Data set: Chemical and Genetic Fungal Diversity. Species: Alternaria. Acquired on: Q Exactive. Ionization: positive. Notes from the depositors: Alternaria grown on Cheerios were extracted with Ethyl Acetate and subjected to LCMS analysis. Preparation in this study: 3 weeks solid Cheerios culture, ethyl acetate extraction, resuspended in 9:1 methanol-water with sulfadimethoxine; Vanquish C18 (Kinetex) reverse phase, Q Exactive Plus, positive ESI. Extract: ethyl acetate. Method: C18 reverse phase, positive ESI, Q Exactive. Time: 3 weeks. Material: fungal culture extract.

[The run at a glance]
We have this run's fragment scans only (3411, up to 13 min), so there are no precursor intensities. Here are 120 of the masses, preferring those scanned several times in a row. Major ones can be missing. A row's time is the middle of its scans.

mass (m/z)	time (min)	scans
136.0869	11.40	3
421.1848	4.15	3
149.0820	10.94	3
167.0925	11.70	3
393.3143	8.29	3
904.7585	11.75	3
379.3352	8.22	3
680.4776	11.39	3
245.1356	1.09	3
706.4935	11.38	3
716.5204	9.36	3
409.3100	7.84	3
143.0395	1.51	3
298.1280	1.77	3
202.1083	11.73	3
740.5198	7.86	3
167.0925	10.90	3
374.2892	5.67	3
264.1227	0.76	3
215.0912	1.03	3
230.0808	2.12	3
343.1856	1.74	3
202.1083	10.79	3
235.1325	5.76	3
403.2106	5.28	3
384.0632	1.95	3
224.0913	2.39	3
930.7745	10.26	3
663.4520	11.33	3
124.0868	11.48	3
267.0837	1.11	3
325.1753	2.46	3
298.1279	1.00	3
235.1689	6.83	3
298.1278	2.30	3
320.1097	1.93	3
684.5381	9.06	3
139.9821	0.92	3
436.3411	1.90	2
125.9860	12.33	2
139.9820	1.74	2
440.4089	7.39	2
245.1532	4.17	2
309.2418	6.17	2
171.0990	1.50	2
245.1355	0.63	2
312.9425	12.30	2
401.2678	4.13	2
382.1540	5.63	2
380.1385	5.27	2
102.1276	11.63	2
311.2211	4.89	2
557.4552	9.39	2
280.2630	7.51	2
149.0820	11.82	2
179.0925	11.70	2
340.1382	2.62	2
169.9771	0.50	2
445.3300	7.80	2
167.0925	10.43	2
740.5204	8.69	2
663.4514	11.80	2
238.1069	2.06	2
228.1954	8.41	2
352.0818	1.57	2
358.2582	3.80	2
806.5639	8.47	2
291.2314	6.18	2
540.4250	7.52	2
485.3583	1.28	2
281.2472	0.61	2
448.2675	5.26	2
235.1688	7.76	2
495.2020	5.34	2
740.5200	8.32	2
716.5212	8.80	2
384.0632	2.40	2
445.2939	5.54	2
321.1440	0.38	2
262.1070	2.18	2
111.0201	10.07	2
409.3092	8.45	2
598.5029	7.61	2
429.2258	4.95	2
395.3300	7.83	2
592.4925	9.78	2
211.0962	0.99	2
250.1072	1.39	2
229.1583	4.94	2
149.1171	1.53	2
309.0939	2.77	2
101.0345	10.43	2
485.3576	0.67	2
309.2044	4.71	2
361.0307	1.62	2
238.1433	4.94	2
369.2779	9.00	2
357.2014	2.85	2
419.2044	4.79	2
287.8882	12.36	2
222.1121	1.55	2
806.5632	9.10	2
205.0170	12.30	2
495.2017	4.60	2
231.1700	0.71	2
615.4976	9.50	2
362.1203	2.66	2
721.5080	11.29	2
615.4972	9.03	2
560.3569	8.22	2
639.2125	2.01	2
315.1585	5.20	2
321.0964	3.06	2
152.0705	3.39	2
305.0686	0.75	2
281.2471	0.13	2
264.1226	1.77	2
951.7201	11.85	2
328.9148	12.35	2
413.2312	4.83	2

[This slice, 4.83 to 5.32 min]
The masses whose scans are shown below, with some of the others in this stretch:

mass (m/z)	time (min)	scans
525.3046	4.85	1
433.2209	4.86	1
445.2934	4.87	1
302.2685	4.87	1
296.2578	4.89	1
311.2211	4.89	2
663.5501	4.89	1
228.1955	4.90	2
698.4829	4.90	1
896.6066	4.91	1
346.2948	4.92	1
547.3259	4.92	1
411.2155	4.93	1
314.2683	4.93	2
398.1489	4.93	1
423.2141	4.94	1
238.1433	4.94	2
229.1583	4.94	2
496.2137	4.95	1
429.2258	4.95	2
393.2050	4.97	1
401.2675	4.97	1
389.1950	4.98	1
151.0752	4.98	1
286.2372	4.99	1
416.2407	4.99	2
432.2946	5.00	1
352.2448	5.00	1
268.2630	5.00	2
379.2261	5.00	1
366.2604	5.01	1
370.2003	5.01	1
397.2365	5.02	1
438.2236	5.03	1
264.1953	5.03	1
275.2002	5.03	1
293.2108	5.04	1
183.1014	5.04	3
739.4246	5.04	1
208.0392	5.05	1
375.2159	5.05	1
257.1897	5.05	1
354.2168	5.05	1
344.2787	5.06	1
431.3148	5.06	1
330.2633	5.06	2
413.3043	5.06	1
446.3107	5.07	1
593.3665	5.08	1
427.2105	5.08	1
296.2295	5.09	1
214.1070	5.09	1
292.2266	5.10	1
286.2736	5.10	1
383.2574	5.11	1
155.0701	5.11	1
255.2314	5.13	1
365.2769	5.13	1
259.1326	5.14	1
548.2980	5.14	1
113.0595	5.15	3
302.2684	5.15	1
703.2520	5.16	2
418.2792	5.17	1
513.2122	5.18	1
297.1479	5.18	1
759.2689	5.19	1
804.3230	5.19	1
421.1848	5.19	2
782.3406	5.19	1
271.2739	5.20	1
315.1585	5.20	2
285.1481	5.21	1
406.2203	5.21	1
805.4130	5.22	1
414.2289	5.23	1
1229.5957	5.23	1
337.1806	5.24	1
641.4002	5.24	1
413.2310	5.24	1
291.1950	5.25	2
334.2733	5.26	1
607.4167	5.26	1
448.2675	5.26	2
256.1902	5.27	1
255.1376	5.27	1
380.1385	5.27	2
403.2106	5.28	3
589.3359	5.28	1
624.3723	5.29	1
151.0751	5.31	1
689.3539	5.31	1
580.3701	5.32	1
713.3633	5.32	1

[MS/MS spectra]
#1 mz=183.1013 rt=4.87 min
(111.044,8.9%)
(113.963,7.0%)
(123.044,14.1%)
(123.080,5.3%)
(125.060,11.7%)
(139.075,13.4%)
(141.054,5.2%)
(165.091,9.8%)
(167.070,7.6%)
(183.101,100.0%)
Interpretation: Ion formula C10H15O3+; adduct and structure open.
Annotated peaks: m/z 111.044 C6H7O2+; m/z 123.044 C7H7O2+; m/z 123.080 C8H11O+; m/z 125.060 C7H9O2+; m/z 139.075 C8H11O2+; m/z 141.054 C7H9O3+; m/z 165.091 C10H13O2+; m/z 167.070 C9H11O3+; m/z 183.101 precursor

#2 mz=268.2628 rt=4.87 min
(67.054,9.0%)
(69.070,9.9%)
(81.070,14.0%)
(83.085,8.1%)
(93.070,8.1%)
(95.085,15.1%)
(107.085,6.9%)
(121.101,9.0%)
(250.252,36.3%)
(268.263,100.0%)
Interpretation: Ion formula C17H34NO+; adduct and structure open.
Annotated peaks: m/z 67.054 C5H7+; m/z 69.070 C5H9+; m/z 81.070 C6H9+; m/z 83.085 C6H11+; m/z 93.070 C7H9+; m/z 95.085 C7H11+; m/z 107.085 C8H11+; m/z 250.252 C17H32N+; m/z 268.263 precursor

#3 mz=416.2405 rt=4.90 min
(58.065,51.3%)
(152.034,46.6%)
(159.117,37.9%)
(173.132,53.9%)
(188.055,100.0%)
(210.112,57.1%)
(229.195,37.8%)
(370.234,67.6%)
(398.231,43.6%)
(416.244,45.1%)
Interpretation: Likely formula C24H33NO5 ([M+H]+, ion C24H34NO5+).
Annotated peaks: m/z 58.065 C3H8N+; m/z 152.034 C7H6NO3+; m/z 159.117 C12H15+; m/z 173.132 C13H17+; m/z 188.055 C7H10NO5+; m/z 210.112 C11H16NO3+; m/z 229.195 C17H25+; m/z 398.231 C24H32NO4+; m/z 416.244 precursor

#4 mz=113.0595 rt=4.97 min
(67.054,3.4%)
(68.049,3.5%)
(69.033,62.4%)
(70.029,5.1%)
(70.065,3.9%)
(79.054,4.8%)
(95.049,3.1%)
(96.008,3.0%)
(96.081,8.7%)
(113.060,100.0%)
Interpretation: Ion formula C6H9O2+; adduct and structure open. Possibly formed in the source.
Annotated peaks: m/z 67.054 C5H7+; m/z 69.033 C4H5O+; m/z 95.049 C6H7O+; m/z 113.060 precursor

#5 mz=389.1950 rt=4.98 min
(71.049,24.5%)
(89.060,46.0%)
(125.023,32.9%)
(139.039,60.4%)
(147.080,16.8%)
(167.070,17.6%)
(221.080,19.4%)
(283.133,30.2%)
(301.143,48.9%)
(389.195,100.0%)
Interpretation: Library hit: 7-desmethylcitreoviridin; C22H28O6; [M+H]+; C(=CC=CC=CC=Cc1oc(=O)cc(OC)c1C)C1(C)OC(C)C(C)(O)C1O. Class: Organoheterocyclic compounds / Pyrans.
Annotated peaks: m/z 71.049 C4H7O+; m/z 125.023 C6H5O3+; m/z 139.039 C7H7O3+; m/z 147.080 C10H11O+; m/z 167.070 C9H11O3+; m/z 221.080 C12H13O4+; m/z 283.133 C18H19O3+; m/z 301.143 C18H21O4+; m/z 389.195 precursor

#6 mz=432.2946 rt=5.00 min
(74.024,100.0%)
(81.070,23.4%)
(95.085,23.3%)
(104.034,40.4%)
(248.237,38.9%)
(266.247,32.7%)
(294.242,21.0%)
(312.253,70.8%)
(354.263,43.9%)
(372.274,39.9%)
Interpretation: Likely formula C22H41NO7 ([M+H]+, ion C22H42NO7+).
Annotated peaks: m/z 74.024 C2H4NO2+; m/z 81.070 C6H9+; m/z 95.085 C7H11+; m/z 104.034 C3H6NO3+; m/z 248.237 C17H30N+; m/z 266.247 C17H32NO+; m/z 294.242 C18H32NO2+; m/z 312.253 C18H34NO3+; m/z 354.263 C20H36NO4+; m/z 372.274 C20H38NO5+

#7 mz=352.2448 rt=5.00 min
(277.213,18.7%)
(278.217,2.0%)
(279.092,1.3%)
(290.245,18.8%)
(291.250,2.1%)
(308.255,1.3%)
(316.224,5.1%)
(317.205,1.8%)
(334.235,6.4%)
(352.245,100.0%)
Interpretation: Likely formula C18H35NO4 ([M+Na]+, ion C18H35NNaO4+).
Annotated peaks: m/z 277.213 C16H30NaO2+; m/z 290.245 C17H33NNaO+; m/z 308.255 C17H35NNaO2+; m/z 334.235 C18H33NNaO3+; m/z 352.245 precursor

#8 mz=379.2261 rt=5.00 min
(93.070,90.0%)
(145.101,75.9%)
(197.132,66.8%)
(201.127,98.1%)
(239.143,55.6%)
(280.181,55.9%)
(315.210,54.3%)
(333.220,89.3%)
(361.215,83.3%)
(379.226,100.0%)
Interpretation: Best ion formula, uncertain: C25H31O3+.
Annotated peaks: m/z 93.070 C7H9+; m/z 145.101 C11H13+; m/z 197.132 C15H17+; m/z 201.127 C14H17O+; m/z 239.143 C17H19O+; m/z 280.181 C20H24O+•; m/z 315.210 C24H27+; m/z 333.220 C24H29O+; m/z 361.215 C25H29O2+; m/z 379.226 precursor

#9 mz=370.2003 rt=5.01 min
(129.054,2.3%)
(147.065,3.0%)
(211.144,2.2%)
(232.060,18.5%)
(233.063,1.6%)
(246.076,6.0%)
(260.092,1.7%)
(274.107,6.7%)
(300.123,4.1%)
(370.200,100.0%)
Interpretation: Ion formula C22H28NO4+; adduct and structure open.
Annotated peaks: m/z 129.054 C6H9O3+; m/z 147.065 C6H11O4+; m/z 232.060 C12H10NO4+; m/z 246.076 C13H12NO4+; m/z 260.092 C14H14NO4+; m/z 274.107 C15H16NO4+; m/z 300.123 C17H18NO4+; m/z 370.200 precursor

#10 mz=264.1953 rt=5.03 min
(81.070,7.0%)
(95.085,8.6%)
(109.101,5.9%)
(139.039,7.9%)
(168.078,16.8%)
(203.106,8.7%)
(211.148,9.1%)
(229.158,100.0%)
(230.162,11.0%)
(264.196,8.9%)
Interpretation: Likely formula C16H22O2 ([M+NH4]+, ion C16H26NO2+).
Annotated peaks: m/z 81.070 C6H9+; m/z 95.085 C7H11+; m/z 109.101 C8H13+; m/z 211.148 C16H19+; m/z 229.158 C16H21O+; m/z 264.196 precursor

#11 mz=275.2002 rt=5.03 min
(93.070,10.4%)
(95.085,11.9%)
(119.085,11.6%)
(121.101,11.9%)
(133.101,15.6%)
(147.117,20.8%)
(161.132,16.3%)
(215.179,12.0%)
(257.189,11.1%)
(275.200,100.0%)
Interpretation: Ion formula C18H27O2+; adduct and structure open. Class: Fatty Acyls.
Annotated peaks: m/z 93.070 C7H9+; m/z 95.085 C7H11+; m/z 119.085 C9H11+; m/z 133.101 C10H13+; m/z 147.117 C11H15+; m/z 161.132 C12H17+; m/z 215.179 C16H23+; m/z 257.189 C18H25O+; m/z 275.200 precursor

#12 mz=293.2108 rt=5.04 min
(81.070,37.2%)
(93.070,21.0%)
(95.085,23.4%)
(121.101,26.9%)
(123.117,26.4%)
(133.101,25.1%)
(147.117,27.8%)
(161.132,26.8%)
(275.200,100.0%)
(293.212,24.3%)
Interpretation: Ion formula C18H29O3+; adduct and structure open.
Annotated peaks: m/z 81.070 C6H9+; m/z 93.070 C7H9+; m/z 95.085 C7H11+; m/z 123.117 C9H15+; m/z 133.101 C10H13+; m/z 147.117 C11H15+; m/z 161.132 C12H17+; m/z 275.200 C18H27O2+; m/z 293.212 precursor

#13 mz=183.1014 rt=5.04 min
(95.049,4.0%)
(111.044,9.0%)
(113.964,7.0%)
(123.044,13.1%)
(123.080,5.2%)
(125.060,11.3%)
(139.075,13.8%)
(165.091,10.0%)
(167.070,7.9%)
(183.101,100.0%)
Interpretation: Likely formula C10H14O3 ([M+H]+, ion C10H15O3+).
Annotated peaks: m/z 95.049 C6H7O+; m/z 111.044 C6H7O2+; m/z 123.044 C7H7O2+; m/z 123.080 C8H11O+; m/z 125.060 C7H9O2+; m/z 139.075 C8H11O2+; m/z 165.091 C10H13O2+; m/z 167.070 C9H11O3+; m/z 183.101 precursor

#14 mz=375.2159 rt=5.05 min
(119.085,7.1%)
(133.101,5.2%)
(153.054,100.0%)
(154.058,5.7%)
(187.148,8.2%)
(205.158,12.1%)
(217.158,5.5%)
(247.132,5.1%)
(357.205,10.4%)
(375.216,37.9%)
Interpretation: Ion formula C22H31O5+; adduct and structure open.
Annotated peaks: m/z 119.085 C9H11+; m/z 133.101 C10H13+; m/z 153.054 C8H9O3+; m/z 187.148 C14H19+; m/z 205.158 C14H21O+; m/z 217.158 C15H21O+; m/z 247.132 C15H19O3+; m/z 357.205 C22H29O4+; m/z 375.216 precursor

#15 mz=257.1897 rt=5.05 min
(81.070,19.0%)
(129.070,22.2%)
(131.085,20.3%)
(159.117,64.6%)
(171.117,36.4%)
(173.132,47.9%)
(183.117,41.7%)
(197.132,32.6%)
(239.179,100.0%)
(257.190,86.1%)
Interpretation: Ion formula C18H25O+; adduct and structure open.
Annotated peaks: m/z 81.070 C6H9+; m/z 129.070 C10H9+; m/z 131.085 C10H11+; m/z 159.117 C12H15+; m/z 171.117 C13H15+; m/z 173.132 C13H17+; m/z 183.117 C14H15+; m/z 197.132 C15H17+; m/z 239.179 C18H23+; m/z 257.190 precursor

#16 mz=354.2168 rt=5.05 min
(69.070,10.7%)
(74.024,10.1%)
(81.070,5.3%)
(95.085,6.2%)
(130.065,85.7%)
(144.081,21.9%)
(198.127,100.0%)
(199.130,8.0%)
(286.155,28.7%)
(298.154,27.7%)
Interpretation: Likely formula C21H27N3O2 ([M+H]+, ion C21H28N3O2+). Class: Carboxylic acids and derivatives.
Annotated peaks: m/z 69.070 C5H9+; m/z 74.024 C2H4NO2+; m/z 81.070 C6H9+; m/z 95.085 C7H11+; m/z 130.065 C9H8N+; m/z 144.081 C10H10N+; m/z 198.127 C14H16N+; m/z 286.155 C16H20N3O2+; m/z 298.154 C17H20N3O2+

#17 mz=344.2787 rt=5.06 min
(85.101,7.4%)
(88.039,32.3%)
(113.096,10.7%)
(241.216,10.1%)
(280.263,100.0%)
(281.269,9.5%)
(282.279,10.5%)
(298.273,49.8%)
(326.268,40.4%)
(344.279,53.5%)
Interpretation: Ion formula C19H38NO4+; adduct and structure open.
Annotated peaks: m/z 85.101 C6H13+; m/z 88.039 C3H6NO2+; m/z 113.096 C7H13O+; m/z 241.216 C15H29O2+; m/z 280.263 C18H34NO+; m/z 282.279 C18H36NO+; m/z 298.273 C18H36NO2+; m/z 326.268 C19H36NO3+; m/z 344.279 precursor

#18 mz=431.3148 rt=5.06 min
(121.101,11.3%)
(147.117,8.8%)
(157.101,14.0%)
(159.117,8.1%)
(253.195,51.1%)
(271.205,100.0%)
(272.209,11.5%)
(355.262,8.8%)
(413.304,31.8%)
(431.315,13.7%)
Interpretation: Ion formula C27H43O4+; adduct and structure open. Class: Steroids and steroid derivatives.
Annotated peaks: m/z 147.117 C11H15+; m/z 157.101 C12H13+; m/z 159.117 C12H15+; m/z 253.195 C19H25+; m/z 271.205 C19H27O+; m/z 355.262 C24H35O2+; m/z 413.304 C27H41O3+; m/z 431.315 precursor

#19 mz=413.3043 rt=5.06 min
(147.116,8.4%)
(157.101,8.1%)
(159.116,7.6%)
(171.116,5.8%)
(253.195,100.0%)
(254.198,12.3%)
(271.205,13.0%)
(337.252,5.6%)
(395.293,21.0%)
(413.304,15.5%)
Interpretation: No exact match. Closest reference: diosgenin, CC1CCC2(OC1)OC1CC3C4CC=C5CC(O)CCC5(C)C4CCC3(C)C1C2C ([M+H-H2O]+ 397.3101), shifted by +15.9949 (+O). That gives C27H41O3+. The formula is firmer than the structure.
Annotated peaks: m/z 147.116 C11H15+; m/z 157.101 C12H13+; m/z 159.116 C12H15+; m/z 171.116 C13H15+; m/z 253.195 C19H25+; m/z 271.205 C19H27O+; m/z 395.293 C27H39O2+; m/z 413.304 precursor

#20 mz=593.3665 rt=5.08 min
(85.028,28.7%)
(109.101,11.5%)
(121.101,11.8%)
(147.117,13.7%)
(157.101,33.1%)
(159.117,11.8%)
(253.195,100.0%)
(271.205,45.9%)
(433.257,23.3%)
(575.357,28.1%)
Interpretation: Ion formula C33H53O9+; adduct and structure open. Class: Steroids and steroid derivatives.
Annotated peaks: m/z 85.028 C4H5O2+; m/z 109.101 C8H13+; m/z 147.117 C11H15+; m/z 157.101 C12H13+; m/z 159.117 C12H15+; m/z 253.195 C19H25+; m/z 271.205 C19H27O+; m/z 433.257 C25H37O6+; m/z 575.357 C33H51O8+

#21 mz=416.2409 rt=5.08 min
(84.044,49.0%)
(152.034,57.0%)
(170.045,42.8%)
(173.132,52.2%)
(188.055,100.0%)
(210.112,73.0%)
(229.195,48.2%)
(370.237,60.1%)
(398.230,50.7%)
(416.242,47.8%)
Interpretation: Likely formula C24H33NO5 ([M+H]+, ion C24H34NO5+).
Annotated peaks: m/z 84.044 C4H6NO+; m/z 152.034 C7H6NO3+; m/z 170.045 C7H8NO4+; m/z 173.132 C13H17+; m/z 188.055 C7H10NO5+; m/z 210.112 C11H16NO3+; m/z 229.195 C17H25+; m/z 370.237 C23H32NO3+; m/z 416.242 precursor

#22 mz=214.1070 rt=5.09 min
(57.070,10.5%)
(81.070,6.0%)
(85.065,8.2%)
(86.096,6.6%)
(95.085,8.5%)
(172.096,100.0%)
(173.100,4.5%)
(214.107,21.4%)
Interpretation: Ion formula C10H16NO4+; adduct and structure open.
Annotated peaks: m/z 57.070 C4H9+; m/z 81.070 C6H9+; m/z 85.065 C5H9O+; m/z 86.096 C5H12N+; m/z 95.085 C7H11+; m/z 172.096 C8H14NO3+; m/z 214.107 precursor

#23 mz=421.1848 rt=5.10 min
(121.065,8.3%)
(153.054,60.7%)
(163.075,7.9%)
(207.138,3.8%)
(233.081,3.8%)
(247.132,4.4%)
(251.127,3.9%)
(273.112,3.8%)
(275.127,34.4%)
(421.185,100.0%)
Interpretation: Likely formula C22H28O8 ([M+H]+, ion C22H29O8+).
Ranked candidates for C22H28O8 [M+H]+: Emerone A, Cc1oc(=O)c2c(c1C)OC1(C)C(O)C(=O)C3(O)C(C)(C)C(=O)CC3(O)C(C)C1C2 (0.14); Aspertetranone C, Cc1oc(=O)c2c(c1C)OC1(C)C(C2)C(C)C2(O)CC(=O)C(C)(C)C(=O)C2(O)C1O (0.09); other (0.77)
Annotated peaks: m/z 121.065 C8H9O+; m/z 153.054 C8H9O3+; m/z 163.075 C10H11O2+; m/z 207.138 C13H19O2+; m/z 233.081 C13H13O4+; m/z 247.132 C15H19O3+; m/z 251.127 C14H19O4+; m/z 273.112 C16H17O4+; m/z 275.127 C16H19O4+; m/z 421.185 precursor

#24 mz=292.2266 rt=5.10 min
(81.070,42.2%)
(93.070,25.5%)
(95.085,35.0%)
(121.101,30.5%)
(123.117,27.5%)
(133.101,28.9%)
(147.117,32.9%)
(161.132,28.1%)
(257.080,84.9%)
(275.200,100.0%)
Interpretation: Ion formula C18H30NO2+; adduct and structure open.
Annotated peaks: m/z 81.070 C6H9+; m/z 93.070 C7H9+; m/z 95.085 C7H11+; m/z 123.117 C9H15+; m/z 133.101 C10H13+; m/z 147.117 C11H15+; m/z 161.132 C12H17+; m/z 275.200 C18H27O2+

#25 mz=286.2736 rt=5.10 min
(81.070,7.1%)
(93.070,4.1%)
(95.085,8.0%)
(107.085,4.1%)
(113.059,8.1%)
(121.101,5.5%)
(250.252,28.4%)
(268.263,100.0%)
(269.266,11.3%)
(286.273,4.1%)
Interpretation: Likely formula C17H35NO2 ([M+H]+, ion C17H36NO2+). Class: Organooxygen compounds.
Annotated peaks: m/z 81.070 C6H9+; m/z 93.070 C7H9+; m/z 95.085 C7H11+; m/z 107.085 C8H11+; m/z 113.059 C6H9O2+; m/z 250.252 C17H32N+; m/z 268.263 C17H34NO+; m/z 286.273 precursor

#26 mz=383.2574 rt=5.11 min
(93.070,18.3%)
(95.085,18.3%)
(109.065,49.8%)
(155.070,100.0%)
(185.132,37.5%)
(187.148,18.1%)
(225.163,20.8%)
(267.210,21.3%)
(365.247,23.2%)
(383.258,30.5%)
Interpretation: Ion formula C25H35O3+; adduct and structure open.
Annotated peaks: m/z 93.070 C7H9+; m/z 95.085 C7H11+; m/z 109.065 C7H9O+; m/z 155.070 C8H11O3+; m/z 185.132 C14H17+; m/z 187.148 C14H19+; m/z 225.163 C17H21+; m/z 267.210 C20H27+; m/z 365.247 C25H33O2+; m/z 383.258 precursor

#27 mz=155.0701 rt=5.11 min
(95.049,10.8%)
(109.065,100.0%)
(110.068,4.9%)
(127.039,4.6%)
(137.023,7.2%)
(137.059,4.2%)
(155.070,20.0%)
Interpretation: Ion formula C8H11O3+; adduct and structure open.
Annotated peaks: m/z 95.049 C6H7O+; m/z 109.065 C7H9O+; m/z 127.039 C6H7O3+; m/z 137.059 C8H9O2+; m/z 155.070 precursor

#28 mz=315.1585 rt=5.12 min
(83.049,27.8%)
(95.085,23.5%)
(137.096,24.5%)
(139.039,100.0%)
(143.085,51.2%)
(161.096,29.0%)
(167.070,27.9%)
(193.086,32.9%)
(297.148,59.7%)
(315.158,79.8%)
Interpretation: Ion formula C19H23O4+; adduct and structure open.
Annotated peaks: m/z 83.049 C5H7O+; m/z 95.085 C7H11+; m/z 137.096 C9H13O+; m/z 139.039 C7H7O3+; m/z 143.085 C11H11+; m/z 161.096 C11H13O+; m/z 167.070 C9H11O3+; m/z 193.086 C11H13O3+; m/z 297.148 C19H21O3+; m/z 315.158 precursor

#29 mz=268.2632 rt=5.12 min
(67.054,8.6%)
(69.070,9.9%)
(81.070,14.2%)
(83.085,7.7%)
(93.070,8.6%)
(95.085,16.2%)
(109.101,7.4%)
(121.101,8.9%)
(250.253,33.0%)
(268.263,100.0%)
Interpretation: Ion formula C17H34NO+; adduct and structure open.
Annotated peaks: m/z 67.054 C5H7+; m/z 69.070 C5H9+; m/z 81.070 C6H9+; m/z 83.085 C6H11+; m/z 93.070 C7H9+; m/z 95.085 C7H11+; m/z 109.101 C8H13+; m/z 250.253 C17H32N+; m/z 268.263 precursor

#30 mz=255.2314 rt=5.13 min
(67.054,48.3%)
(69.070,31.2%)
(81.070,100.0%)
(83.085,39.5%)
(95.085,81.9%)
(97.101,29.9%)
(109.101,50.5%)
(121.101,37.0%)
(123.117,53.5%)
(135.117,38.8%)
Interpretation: Ion formula C16H31O2+; adduct and structure open.
Annotated peaks: m/z 67.054 C5H7+; m/z 69.070 C5H9+; m/z 81.070 C6H9+; m/z 83.085 C6H11+; m/z 95.085 C7H11+; m/z 97.101 C7H13+; m/z 109.101 C8H13+; m/z 123.117 C9H15+; m/z 135.117 C10H15+

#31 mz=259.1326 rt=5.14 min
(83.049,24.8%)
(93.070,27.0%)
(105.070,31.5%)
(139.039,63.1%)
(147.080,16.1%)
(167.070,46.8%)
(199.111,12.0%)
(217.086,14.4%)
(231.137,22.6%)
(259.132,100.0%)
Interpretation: Ion formula C16H19O3+; adduct and structure open.
Annotated peaks: m/z 83.049 C5H7O+; m/z 93.070 C7H9+; m/z 105.070 C8H9+; m/z 139.039 C7H7O3+; m/z 147.080 C10H11O+; m/z 167.070 C9H11O3+; m/z 199.111 C14H15O+; m/z 217.086 C13H13O3+; m/z 231.137 C15H19O2+; m/z 259.132 precursor

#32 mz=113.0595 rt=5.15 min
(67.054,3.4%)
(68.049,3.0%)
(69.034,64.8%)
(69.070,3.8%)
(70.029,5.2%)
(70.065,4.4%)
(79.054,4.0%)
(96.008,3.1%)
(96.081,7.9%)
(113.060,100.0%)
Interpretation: Ion formula C6H9O2+; adduct and structure open.
Ranked candidates for C6H10O3 [M+H-H2O]+: (Hydroxyethyl)methacrylate, C=C(C)C(=O)OCCO (0.39); other (0.61)
Annotated peaks: m/z 67.054 C5H7+; m/z 69.034 C4H5O+; m/z 69.070 C5H9+; m/z 113.060 precursor

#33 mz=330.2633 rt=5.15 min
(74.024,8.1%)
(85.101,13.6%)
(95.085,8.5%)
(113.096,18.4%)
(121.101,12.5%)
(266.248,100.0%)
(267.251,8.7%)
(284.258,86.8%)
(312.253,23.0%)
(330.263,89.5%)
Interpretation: Comes out with scan 7, and the two masses fit one molecule, C18H35NO4, as [M+Na]+ there and [M+H]+ here. So this ion is probably C18H36NO4+.
Ranked candidates for C18H35NO4 [M+H]+: 2-aminooctadecanedioic acid, NC(CCCCCCCCCCCCCCCC(=O)O)C(=O)O (0.19); other (0.81)
Annotated peaks: m/z 74.024 C2H4NO2+; m/z 85.101 C6H13+; m/z 95.085 C7H11+; m/z 113.096 C7H13O+; m/z 266.248 C17H32NO+; m/z 284.258 C17H34NO2+; m/z 312.253 C18H34NO3+; m/z 330.263 precursor

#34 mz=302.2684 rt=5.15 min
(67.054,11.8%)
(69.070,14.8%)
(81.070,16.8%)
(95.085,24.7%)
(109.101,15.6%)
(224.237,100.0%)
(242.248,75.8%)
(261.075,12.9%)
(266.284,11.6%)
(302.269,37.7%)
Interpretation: Likely formula C17H35NO3 ([M+H]+, ion C17H36NO3+).
Annotated peaks: m/z 67.054 C5H7+; m/z 69.070 C5H9+; m/z 81.070 C6H9+; m/z 95.085 C7H11+; m/z 109.101 C8H13+; m/z 224.237 C15H30N+; m/z 242.248 C15H32NO+; m/z 302.269 precursor

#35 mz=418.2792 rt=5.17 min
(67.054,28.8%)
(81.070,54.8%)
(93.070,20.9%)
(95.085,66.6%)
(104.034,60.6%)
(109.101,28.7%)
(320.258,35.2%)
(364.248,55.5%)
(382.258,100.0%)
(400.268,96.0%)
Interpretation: Likely formula C21H39NO7 ([M+H]+, ion C21H40NO7+).
Ranked candidates for C21H39NO7 [M+H]+: Sphingofungin E, CCCCCCC(=O)CCCCCCC=CC(O)C(O)C(O)C(N)(CO)C(=O)O (0.20); other (0.80)
Annotated peaks: m/z 67.054 C5H7+; m/z 81.070 C6H9+; m/z 93.070 C7H9+; m/z 95.085 C7H11+; m/z 104.034 C3H6NO3+; m/z 109.101 C8H13+; m/z 320.258 C20H34NO2+; m/z 364.248 C21H34NO4+; m/z 382.258 C21H36NO5+; m/z 400.268 C21H38NO6+

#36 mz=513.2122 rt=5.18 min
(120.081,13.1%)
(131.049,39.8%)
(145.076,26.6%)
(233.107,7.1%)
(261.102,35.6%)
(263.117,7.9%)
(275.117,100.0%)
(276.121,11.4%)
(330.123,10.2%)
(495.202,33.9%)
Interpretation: Likely formula C29H28N4O5 ([M+H]+, ion C29H29N4O5+). Class: Carboxylic acids and derivatives.
Annotated peaks: m/z 120.081 C8H10N+; m/z 131.049 C9H7O+; m/z 145.076 C9H9N2+; m/z 233.107 C16H13N2+; m/z 261.102 C17H13N2O+; m/z 263.117 C17H15N2O+; m/z 275.117 C18H15N2O+; m/z 330.123 C20H16N3O2+; m/z 495.202 C29H27N4O4+

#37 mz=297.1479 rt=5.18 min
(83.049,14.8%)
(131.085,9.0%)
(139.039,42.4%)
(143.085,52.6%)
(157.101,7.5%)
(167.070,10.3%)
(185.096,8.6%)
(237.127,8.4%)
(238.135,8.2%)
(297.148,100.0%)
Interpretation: Ion formula C19H21O3+; adduct and structure open.
Annotated peaks: m/z 83.049 C5H7O+; m/z 131.085 C10H11+; m/z 139.039 C7H7O3+; m/z 143.085 C11H11+; m/z 157.101 C12H13+; m/z 167.070 C9H11O3+; m/z 185.096 C13H13O+; m/z 237.127 C17H17O+; m/z 238.135 C17H18O+•; m/z 297.148 precursor

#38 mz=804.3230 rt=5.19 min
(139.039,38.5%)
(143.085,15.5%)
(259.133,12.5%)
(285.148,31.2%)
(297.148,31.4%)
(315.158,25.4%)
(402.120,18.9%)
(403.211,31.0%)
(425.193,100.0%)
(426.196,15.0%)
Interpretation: Low-mass fragments fit 143.085 C11H11+, 139.039 C7H7O3+.

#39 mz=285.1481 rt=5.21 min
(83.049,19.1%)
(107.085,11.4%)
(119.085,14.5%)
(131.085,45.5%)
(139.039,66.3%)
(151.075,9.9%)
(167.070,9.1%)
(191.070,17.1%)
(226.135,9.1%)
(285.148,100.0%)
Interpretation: Ion formula C18H21O3+; adduct and structure open.
Annotated peaks: m/z 83.049 C5H7O+; m/z 107.085 C8H11+; m/z 119.085 C9H11+; m/z 131.085 C10H11+; m/z 139.039 C7H7O3+; m/z 151.075 C9H11O2+; m/z 167.070 C9H11O3+; m/z 191.070 C11H11O3+; m/z 226.135 C16H18O+•; m/z 285.148 precursor

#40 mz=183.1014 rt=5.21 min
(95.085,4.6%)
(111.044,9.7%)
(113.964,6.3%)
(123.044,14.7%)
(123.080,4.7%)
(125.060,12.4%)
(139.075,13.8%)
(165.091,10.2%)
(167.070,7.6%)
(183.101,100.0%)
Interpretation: Ion formula C10H15O3+; adduct and structure open.
Annotated peaks: m/z 95.085 C7H11+; m/z 111.044 C6H7O2+; m/z 123.044 C7H7O2+; m/z 123.080 C8H11O+; m/z 125.060 C7H9O2+; m/z 139.075 C8H11O2+; m/z 165.091 C10H13O2+; m/z 167.070 C9H11O3+; m/z 183.101 precursor

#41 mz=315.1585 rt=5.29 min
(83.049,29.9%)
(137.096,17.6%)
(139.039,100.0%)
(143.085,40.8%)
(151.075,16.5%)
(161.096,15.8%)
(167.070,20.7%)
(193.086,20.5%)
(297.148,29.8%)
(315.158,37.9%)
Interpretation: Ion formula C19H23O4+; adduct and structure open.
Annotated peaks: m/z 83.049 C5H7O+; m/z 137.096 C9H13O+; m/z 139.039 C7H7O3+; m/z 143.085 C11H11+; m/z 151.075 C9H11O2+; m/z 161.096 C11H13O+; m/z 167.070 C9H11O3+; m/z 193.086 C11H13O3+; m/z 297.148 C19H21O3+; m/z 315.158 precursor

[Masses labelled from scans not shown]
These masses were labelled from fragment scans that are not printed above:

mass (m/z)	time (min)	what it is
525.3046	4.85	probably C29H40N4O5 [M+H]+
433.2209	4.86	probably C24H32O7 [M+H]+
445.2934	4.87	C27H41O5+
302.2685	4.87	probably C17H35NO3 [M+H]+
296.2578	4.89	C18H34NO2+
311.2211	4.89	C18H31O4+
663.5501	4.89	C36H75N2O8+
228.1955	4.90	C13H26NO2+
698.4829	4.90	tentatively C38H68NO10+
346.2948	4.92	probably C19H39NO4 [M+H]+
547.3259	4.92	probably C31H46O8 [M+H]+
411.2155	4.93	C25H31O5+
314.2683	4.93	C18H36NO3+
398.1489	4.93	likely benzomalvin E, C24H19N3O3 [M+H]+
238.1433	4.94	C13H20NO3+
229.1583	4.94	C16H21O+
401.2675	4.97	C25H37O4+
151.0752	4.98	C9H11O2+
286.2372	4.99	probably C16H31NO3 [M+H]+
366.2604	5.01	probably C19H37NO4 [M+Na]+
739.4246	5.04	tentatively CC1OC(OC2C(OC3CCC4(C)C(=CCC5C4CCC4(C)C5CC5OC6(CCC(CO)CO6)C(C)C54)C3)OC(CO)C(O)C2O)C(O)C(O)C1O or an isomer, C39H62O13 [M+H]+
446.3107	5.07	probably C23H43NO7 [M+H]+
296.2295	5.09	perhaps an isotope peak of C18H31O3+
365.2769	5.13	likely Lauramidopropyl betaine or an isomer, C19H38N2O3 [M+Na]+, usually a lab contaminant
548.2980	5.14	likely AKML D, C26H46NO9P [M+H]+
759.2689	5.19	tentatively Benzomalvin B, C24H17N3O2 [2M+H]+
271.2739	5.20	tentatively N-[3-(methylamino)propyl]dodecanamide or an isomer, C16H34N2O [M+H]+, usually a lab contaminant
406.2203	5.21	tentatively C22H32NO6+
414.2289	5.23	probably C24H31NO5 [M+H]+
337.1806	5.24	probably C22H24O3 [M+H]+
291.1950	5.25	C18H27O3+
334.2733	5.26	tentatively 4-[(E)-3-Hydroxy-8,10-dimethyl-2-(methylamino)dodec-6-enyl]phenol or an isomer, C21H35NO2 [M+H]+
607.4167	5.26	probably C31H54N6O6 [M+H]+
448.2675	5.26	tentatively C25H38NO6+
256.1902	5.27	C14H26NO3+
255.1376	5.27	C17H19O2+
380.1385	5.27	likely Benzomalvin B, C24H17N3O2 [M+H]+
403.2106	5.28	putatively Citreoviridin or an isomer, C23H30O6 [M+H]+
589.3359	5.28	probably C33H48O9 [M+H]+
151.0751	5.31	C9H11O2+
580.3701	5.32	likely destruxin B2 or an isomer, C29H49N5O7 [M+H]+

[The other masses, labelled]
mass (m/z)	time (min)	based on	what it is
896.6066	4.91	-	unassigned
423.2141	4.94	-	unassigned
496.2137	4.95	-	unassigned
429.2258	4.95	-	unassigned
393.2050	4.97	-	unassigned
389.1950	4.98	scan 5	putatively 7-desmethylcitreoviridin, C22H28O6 [M+H]+
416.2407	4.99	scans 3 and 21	probably C24H33NO5 [M+H]+
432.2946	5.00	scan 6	probably C22H41NO7 [M+H]+
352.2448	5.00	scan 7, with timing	probably [M+Na]+ of the molecule that gives 330.2633 (C18H35NO4)
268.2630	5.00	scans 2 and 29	C17H34NO+
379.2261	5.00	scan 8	tentatively C25H31O3+
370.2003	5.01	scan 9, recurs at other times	C22H28NO4+ (perhaps background, or a peak's tail)
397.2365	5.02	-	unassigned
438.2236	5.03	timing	probably [M+Na]+ of the molecule that gives 416.2407 (C24H33NO5)
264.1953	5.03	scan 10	probably C16H22O2 [M+NH4]+
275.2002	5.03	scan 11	C18H27O2+
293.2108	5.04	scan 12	C18H29O3+
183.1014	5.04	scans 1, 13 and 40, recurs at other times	probably C10H14O3 [M+H]+ (perhaps background, or a peak's tail)
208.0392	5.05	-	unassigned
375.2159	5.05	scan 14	C22H31O5+
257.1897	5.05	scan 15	C18H25O+
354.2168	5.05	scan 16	probably C21H27N3O2 [M+H]+
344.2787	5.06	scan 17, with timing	probably [M+H]+ of the molecule that gives 366.2604 (C19H37NO4)
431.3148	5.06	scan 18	C27H43O4+
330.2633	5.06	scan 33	probably C18H35NO4 [M+H]+
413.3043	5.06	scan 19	C27H41O3+
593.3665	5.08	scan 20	C33H53O9+
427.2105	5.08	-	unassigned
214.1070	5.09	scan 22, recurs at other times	C10H16NO4+ (perhaps background, or a peak's tail)
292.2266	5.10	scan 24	C18H30NO2+
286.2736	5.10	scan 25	probably C17H35NO2 [M+H]+
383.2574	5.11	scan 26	C25H35O3+
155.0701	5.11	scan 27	C8H11O3+
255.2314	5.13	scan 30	C16H31O2+
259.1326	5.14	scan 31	C16H19O3+
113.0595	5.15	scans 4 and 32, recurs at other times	C6H9O2+ (perhaps background, or a peak's tail)
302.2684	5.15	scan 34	probably C17H35NO3 [M+H]+
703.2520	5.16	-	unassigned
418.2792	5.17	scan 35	probably C21H39NO7 [M+H]+
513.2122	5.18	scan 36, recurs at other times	probably C29H28N4O5 [M+H]+ (perhaps background, or a peak's tail)
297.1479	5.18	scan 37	C19H21O3+
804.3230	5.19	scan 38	unassigned
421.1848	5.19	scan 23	probably C22H28O8 [M+H]+
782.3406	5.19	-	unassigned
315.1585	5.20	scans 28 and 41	C19H23O4+
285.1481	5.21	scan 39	C18H21O3+
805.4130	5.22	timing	probably [2M+H]+ of the molecule that gives 403.2106 (putatively Citreoviridin or an isomer)
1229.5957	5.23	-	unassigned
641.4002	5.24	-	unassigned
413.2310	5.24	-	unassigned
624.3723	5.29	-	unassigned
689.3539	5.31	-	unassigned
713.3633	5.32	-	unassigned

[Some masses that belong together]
- At 4.99 min, 2 masses probably come from one molecule, C24H33NO5: 416.2407 [M+H]+ and 438.2236 [M+Na]+.
- At 5.01 min, 2 masses probably come from one molecule, C19H37NO4: 366.2604 [M+Na]+ and 344.2787 [M+H]+.
- At 5.06 min, 2 masses probably come from one molecule, C18H35NO4: 330.2633 [M+H]+ and 352.2448 [M+Na]+.
- At 5.28 min, 2 masses probably come from one molecule, putatively Citreoviridin or an isomer (C23H30O6): 403.2106 [M+H]+ and 805.4130 [2M+H]+.